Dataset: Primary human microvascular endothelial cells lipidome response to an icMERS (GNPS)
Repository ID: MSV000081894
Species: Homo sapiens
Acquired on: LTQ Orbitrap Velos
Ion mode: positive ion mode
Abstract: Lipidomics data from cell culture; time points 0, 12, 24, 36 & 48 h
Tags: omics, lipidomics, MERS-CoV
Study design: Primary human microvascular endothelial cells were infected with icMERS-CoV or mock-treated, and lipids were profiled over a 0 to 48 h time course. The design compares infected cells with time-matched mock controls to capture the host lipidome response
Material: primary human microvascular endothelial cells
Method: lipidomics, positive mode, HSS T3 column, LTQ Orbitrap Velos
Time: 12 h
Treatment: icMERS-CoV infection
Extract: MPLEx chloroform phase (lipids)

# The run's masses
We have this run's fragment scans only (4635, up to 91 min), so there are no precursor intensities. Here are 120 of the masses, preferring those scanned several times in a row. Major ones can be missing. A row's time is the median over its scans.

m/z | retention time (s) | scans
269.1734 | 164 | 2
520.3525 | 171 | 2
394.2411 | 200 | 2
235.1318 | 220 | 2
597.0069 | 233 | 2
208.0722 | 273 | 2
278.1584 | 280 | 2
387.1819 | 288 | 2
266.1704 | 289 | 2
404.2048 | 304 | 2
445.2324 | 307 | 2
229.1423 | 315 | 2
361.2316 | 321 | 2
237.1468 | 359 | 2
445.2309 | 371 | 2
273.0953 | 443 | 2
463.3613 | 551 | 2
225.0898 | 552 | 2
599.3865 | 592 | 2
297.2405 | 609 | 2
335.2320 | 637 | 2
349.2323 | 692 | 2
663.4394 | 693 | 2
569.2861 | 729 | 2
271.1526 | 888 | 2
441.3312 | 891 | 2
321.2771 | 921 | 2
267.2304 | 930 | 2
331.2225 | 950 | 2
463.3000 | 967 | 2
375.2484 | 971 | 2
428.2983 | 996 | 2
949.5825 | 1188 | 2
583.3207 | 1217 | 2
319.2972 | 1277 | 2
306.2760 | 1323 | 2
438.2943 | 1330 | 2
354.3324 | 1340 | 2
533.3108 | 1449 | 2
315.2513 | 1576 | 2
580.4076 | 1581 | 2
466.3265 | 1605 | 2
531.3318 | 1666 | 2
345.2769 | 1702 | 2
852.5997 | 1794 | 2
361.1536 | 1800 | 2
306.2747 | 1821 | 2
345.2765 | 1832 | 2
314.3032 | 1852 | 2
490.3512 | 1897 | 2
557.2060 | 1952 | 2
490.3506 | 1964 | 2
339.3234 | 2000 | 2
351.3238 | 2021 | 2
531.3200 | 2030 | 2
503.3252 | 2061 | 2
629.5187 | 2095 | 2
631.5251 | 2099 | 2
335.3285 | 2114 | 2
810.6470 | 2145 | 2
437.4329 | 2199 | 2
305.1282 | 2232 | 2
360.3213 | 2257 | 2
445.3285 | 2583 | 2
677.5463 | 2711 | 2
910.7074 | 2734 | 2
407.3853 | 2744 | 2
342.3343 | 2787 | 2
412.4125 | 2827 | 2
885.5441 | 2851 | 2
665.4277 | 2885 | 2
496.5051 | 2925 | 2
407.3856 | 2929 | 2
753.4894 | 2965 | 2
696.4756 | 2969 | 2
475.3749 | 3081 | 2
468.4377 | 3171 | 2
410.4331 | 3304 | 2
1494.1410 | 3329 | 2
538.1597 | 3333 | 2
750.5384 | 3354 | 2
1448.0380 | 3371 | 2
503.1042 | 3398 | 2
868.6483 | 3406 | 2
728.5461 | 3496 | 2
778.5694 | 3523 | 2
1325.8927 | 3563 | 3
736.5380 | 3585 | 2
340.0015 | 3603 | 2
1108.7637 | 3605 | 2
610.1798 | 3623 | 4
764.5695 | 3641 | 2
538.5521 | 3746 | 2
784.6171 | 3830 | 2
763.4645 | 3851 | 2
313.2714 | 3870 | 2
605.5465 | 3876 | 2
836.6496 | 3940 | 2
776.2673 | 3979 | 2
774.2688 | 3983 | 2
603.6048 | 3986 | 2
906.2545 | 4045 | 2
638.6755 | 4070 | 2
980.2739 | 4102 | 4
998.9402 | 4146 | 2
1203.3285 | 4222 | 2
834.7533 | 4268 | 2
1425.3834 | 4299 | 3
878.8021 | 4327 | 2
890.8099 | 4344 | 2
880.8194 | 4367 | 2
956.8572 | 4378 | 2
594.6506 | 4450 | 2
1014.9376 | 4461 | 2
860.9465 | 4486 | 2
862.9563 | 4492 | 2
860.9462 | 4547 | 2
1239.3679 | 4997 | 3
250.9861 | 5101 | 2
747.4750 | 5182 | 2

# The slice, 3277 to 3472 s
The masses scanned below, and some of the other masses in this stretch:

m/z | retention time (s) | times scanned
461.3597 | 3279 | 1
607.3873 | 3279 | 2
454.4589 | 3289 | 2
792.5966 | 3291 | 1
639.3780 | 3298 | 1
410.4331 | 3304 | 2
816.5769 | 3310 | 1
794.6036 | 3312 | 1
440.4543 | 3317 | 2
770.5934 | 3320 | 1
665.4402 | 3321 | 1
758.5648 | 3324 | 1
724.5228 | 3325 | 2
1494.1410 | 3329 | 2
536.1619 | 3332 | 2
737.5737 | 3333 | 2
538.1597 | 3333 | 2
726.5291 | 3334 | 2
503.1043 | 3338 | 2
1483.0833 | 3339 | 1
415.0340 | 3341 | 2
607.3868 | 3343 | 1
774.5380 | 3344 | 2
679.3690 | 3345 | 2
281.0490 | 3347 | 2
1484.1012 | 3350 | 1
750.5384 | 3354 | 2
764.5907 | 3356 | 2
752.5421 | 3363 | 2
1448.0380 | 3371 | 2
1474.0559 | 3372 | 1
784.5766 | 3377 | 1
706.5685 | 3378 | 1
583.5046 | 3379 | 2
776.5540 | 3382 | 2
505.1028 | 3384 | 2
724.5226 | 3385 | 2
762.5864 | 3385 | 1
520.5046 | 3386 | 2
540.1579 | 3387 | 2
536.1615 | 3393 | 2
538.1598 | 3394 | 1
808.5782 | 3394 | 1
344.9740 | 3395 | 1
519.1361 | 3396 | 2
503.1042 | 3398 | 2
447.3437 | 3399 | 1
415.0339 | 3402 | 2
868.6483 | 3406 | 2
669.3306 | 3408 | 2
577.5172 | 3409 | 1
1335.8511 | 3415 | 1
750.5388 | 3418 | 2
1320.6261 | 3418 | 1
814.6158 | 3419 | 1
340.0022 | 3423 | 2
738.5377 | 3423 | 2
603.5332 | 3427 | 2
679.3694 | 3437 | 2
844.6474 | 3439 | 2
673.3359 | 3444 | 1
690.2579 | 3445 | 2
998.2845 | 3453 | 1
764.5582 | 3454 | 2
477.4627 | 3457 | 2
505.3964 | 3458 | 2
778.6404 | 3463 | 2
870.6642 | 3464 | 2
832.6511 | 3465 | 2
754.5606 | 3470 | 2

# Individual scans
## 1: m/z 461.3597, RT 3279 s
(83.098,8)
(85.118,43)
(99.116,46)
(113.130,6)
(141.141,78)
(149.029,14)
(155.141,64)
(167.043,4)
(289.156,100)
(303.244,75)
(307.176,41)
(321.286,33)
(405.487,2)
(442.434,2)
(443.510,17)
Tentative composition C29H49O4+. A better scan would help confirm this. Much of the strong signal is not assigned to this ion.

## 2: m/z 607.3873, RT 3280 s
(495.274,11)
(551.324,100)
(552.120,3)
C38H56O4P+; most likely C38H55O4P as [M+H]+. No structure assigned. A better scan would help confirm this.
Ranked candidates for C38H55O4P [M+H]+:
CC(C)(C)c1ccc(OP(=O)(Oc2ccc(C(C)(C)C)cc2C(C)(C)C)Oc2ccc(C(C)(C)C)cc2C(C)(C)C)cc1 (in silico) 0.13
(2-tert-butylphenyl) bis(2,4-ditert-butylphenyl) phosphate, CC(C)(C)c1ccc(OP(=O)(Oc2ccccc2C(C)(C)C)Oc2ccc(C(C)(C)C)cc2C(C)(C)C)c(C(C)(C)C)c1 0.03
none of these 0.84
Assigned peaks:
551.324 = C34H48O4P+

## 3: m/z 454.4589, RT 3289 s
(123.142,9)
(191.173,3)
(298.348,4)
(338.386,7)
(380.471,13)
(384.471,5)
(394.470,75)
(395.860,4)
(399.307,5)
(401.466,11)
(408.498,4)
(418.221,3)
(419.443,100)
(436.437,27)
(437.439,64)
Tentative composition C29H60NO2+. Much of the strong signal is not assigned to this ion.

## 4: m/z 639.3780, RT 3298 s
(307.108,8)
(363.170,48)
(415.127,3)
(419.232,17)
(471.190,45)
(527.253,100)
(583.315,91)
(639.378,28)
Neutral losses: C4H8 to 583.315. Formula candidates: C38H56O6P+, score 0.21.

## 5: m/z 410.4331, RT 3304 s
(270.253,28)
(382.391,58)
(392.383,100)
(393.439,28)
Tentative composition C27H56NO+. A better scan would help confirm this.

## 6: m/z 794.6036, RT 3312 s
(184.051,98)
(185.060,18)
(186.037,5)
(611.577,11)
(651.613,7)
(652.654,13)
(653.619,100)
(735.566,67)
Tentatively the lipid PC 38:3 (C46H86NO8P, [M+H-H2O]+).
Assigned peaks:
185.060 = C12H9O2+
653.619 = C45H81O2+
735.566 = C44H80O6P+

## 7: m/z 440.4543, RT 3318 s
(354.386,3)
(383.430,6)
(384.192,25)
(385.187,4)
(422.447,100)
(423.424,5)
Formula candidates: C27H58N3O+, score 0.29.

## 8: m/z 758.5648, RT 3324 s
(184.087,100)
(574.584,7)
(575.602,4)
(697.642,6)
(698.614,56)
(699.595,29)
Likely the lipid PC 34:2 (C42H80NO8P, [M+H]+).

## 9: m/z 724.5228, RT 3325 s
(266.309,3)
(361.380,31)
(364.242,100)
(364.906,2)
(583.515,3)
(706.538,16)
Tentative composition C41H75NO7P+. A better scan would help confirm this.

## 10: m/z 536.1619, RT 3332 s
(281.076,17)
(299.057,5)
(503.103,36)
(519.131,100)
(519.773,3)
Likely siloxane background ion. A better scan would help confirm this.

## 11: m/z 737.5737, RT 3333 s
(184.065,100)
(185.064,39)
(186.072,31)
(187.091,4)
Tentative composition C39H82N2O8P+. A better scan would help confirm this.

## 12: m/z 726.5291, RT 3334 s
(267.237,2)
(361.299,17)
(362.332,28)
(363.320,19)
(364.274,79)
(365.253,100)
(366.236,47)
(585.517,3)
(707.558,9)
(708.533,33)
Tentative composition C41H75NO7P+. The selected precursor is its M+2 isotope peak.

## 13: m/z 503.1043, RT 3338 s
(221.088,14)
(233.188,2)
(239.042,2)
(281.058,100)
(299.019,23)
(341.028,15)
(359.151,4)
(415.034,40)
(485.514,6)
Likely siloxane background ion. A better scan would help confirm this.

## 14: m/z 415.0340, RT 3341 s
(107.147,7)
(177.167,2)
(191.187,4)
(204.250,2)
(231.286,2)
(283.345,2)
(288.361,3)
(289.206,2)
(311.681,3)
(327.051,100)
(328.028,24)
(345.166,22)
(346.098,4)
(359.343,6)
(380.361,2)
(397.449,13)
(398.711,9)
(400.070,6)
Likely inorganic or metal-containing ion. A better scan would help confirm this.

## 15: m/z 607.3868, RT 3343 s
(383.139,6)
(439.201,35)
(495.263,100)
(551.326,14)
C38H56O4P+; most likely C38H55O4P as [M+H]+. No structure assigned. Likely class: Organic phosphoric acids and derivatives.
Ranked candidates for C38H55O4P [M+H]+:
CC(C)(C)c1ccc(OP(=O)(Oc2ccc(C(C)(C)C)cc2C(C)(C)C)Oc2ccc(C(C)(C)C)cc2C(C)(C)C)cc1 (in silico) 0.16
(2-tert-butylphenyl) bis(2,4-ditert-butylphenyl) phosphate, CC(C)(C)c1ccc(OP(=O)(Oc2ccccc2C(C)(C)C)Oc2ccc(C(C)(C)C)cc2C(C)(C)C)c(C(C)(C)C)c1 0.04
none of these 0.80
Assigned peaks:
383.139 = C22H24O4P+
439.201 = C26H32O4P+
495.263 = C30H40O4P+
551.326 = C34H48O4P+

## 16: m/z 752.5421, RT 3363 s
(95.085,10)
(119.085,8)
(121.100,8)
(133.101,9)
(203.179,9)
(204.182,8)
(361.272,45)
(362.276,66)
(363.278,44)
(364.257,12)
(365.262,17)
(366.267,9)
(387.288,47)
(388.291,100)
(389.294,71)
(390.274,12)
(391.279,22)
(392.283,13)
Fragments with one fitting formula: 133.101 C10H13+, 121.100 C9H13+, 119.085 C9H11+, 95.085 C7H11+.

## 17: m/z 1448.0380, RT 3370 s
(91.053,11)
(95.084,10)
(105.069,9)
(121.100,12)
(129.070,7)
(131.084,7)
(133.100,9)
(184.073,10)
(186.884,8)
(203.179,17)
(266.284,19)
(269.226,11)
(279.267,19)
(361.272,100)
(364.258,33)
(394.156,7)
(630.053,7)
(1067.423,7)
Tentatively the lipid PE O-36:5 (C41H74NO7P, [2M+H]+). Another ion of the same compound would help confirm this.
Assigned peaks:
91.053 = C7H7+
95.084 = C7H11+
105.069 = C8H9+
121.100 = C9H13+
131.084 = C10H11+
133.100 = C10H13+
184.073 = C5H15NO4P+
203.179 = C15H23+
266.284 = C18H36N+
279.267 = C19H35O+
361.272 = C23H37O3+
364.258 = C18H39NO4P+

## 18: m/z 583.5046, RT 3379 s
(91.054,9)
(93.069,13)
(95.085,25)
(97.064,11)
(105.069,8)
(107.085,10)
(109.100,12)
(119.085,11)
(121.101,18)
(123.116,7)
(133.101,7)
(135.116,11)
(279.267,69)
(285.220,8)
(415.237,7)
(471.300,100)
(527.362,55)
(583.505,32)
Fragments with one fitting formula: 135.116 C10H15+, 133.101 C10H13+, 123.116 C9H15+, 121.101 C9H13+, 119.085 C9H11+, 109.100 C8H13+, 107.085 C8H11+, 105.069 C8H9+, 95.085 C7H11+, 93.069 C7H9+, 91.054 C7H7+.

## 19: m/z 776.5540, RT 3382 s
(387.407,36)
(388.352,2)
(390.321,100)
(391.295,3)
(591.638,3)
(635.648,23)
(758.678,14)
Tentative composition C45H79NO7P+.

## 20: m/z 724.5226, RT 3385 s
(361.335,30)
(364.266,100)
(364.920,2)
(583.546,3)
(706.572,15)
Tentative composition C41H75NO7P+.

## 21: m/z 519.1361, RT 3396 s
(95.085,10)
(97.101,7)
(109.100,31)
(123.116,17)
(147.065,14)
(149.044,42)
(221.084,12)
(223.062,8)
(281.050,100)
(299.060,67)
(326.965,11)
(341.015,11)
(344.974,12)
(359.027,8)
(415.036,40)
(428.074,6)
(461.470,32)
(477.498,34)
Fragments with one fitting formula: 123.116 C9H15+, 109.100 C8H13+, 97.101 C7H13+, 95.085 C7H11+.

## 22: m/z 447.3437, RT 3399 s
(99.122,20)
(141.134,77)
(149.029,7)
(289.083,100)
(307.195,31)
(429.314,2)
Tentative composition C28H47O4+. Much of the strong signal is not assigned to this ion.

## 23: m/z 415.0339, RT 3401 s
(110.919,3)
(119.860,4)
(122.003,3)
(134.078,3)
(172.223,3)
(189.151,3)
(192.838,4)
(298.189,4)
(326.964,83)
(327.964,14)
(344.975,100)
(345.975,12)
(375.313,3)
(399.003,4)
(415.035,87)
Likely inorganic or metal-containing ion.

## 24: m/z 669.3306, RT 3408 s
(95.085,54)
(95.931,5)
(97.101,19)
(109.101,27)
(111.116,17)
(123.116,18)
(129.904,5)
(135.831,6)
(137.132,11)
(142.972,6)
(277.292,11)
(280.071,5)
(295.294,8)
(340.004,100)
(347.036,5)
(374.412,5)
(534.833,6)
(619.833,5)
Fragments with one fitting formula: 137.132 C10H17+, 123.116 C9H15+, 111.116 C8H15+, 109.101 C8H13+, 97.101 C7H13+, 95.085 C7H11+.

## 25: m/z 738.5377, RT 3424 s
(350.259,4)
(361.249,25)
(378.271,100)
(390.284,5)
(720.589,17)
Tentative composition C42H77NO7P+.

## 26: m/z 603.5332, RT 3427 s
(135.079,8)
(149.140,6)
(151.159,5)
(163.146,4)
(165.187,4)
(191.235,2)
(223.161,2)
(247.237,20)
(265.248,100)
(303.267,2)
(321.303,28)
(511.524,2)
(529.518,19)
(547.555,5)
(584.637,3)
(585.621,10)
Composition C39H71O4+; not identified further. A better scan would help confirm this.

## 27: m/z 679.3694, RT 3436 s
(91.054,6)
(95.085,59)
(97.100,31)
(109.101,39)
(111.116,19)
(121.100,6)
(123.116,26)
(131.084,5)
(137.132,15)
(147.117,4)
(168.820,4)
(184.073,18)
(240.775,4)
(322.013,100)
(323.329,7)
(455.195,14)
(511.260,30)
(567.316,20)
Fragments with one fitting formula: 137.132 C10H17+, 123.116 C9H15+, 111.116 C8H15+, 109.101 C8H13+, 97.100 C7H13+, 95.085 C7H11+, 91.054 C7H7+.

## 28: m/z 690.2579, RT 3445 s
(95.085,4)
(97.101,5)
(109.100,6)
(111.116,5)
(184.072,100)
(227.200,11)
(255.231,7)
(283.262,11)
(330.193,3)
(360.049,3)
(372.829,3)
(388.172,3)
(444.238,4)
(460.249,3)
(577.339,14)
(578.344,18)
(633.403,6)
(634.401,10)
Fragments with one fitting formula: 109.100 C8H13+, 97.101 C7H13+.

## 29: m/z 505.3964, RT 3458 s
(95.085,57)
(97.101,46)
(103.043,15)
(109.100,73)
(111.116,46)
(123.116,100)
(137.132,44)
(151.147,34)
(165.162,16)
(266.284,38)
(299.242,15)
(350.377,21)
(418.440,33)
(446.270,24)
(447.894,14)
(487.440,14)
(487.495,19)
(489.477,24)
Tentative composition C30H53N2O4+.
Assigned peaks:
95.085 = C7H11+
97.101 = C7H13+
109.100 = C8H13+
111.116 = C8H15+
123.116 = C9H15+
137.132 = C10H17+
151.147 = C11H19+
165.162 = C12H21+
266.284 = C18H36N+
350.377 = C24H48N+

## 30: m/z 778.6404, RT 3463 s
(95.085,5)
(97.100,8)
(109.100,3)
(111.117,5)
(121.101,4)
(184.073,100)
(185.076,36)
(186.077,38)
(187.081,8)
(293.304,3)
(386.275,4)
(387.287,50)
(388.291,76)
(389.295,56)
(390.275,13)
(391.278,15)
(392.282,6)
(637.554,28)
Fragments with one fitting formula: 97.100 C7H13+, 95.085 C7H11+.

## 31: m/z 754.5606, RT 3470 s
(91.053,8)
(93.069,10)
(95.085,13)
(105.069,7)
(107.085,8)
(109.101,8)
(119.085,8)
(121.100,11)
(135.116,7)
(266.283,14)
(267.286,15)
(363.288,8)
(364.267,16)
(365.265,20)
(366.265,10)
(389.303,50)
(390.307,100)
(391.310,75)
Fragments with one fitting formula: 135.116 C10H15+, 121.100 C9H13+, 119.085 C9H11+, 109.101 C8H13+, 107.085 C8H11+, 105.069 C8H9+, 95.085 C7H11+, 93.069 C7H9+, 91.053 C7H7+.

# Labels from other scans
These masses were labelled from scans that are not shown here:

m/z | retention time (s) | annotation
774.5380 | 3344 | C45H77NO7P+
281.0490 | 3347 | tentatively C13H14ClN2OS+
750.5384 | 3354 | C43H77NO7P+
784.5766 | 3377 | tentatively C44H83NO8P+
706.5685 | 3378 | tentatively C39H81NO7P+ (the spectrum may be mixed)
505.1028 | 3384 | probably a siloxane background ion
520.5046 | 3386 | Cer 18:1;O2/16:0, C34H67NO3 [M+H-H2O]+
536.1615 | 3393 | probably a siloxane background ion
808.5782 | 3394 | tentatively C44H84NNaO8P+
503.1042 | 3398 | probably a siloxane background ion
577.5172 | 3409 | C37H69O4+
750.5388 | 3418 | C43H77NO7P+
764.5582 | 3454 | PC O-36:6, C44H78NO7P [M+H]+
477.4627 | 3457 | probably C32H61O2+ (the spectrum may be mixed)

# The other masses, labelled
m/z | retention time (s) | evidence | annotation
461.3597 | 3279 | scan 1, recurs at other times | tentatively C29H49O4+ (the spectrum may be mixed) (perhaps background, or a peak's tail)
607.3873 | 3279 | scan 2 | probably C38H55O4P [M+H]+
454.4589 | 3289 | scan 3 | tentatively C29H60NO2+ (the spectrum may be mixed)
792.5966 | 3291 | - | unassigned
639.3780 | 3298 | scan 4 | unassigned
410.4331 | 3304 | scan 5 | tentatively C27H56NO+
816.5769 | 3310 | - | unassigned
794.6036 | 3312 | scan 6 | tentatively PC 38:3, C46H86NO8P [M+H-H2O]+
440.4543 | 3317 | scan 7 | unassigned
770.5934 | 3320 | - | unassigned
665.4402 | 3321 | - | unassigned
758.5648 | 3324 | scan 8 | likely PC 34:2, C42H80NO8P [M+H]+
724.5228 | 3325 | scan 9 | tentatively C41H75NO7P+
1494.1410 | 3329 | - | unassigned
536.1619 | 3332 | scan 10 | probably a siloxane background ion
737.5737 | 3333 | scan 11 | tentatively C39H82N2O8P+
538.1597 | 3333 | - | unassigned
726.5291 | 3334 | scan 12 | perhaps an isotope peak of C41H75NO7P+
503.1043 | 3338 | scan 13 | probably a siloxane background ion
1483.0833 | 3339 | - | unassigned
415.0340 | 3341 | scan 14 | probably an inorganic or metal-containing ion
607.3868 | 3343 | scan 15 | probably C38H55O4P [M+H]+
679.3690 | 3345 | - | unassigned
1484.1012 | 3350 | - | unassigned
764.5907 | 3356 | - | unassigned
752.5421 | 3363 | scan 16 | unassigned
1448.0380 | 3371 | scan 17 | tentatively PE O-36:5, C41H74NO7P [2M+H]+
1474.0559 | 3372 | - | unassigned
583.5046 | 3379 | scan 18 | unassigned
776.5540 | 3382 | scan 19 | tentatively C45H79NO7P+
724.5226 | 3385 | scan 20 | tentatively C41H75NO7P+
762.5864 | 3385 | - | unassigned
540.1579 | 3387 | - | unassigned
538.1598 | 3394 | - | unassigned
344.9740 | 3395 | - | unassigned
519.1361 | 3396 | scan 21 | unassigned
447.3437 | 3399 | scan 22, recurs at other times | tentatively C28H47O4+ (the spectrum may be mixed) (perhaps background, or a peak's tail)
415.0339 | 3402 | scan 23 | probably an inorganic or metal-containing ion
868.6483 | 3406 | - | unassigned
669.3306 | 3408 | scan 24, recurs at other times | unassigned (perhaps background, or a peak's tail)
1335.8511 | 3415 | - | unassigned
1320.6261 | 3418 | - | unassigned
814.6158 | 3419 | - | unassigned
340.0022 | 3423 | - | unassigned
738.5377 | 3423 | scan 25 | tentatively C42H77NO7P+
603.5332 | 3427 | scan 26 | probably C39H71O4+
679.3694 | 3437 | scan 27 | unassigned
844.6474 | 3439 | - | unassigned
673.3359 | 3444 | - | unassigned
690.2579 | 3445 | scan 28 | unassigned
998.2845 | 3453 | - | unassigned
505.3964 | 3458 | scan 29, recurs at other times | tentatively C30H53N2O4+ (perhaps background, or a peak's tail)
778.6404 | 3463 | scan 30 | unassigned
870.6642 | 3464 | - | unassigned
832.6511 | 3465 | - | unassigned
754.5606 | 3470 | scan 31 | unassigned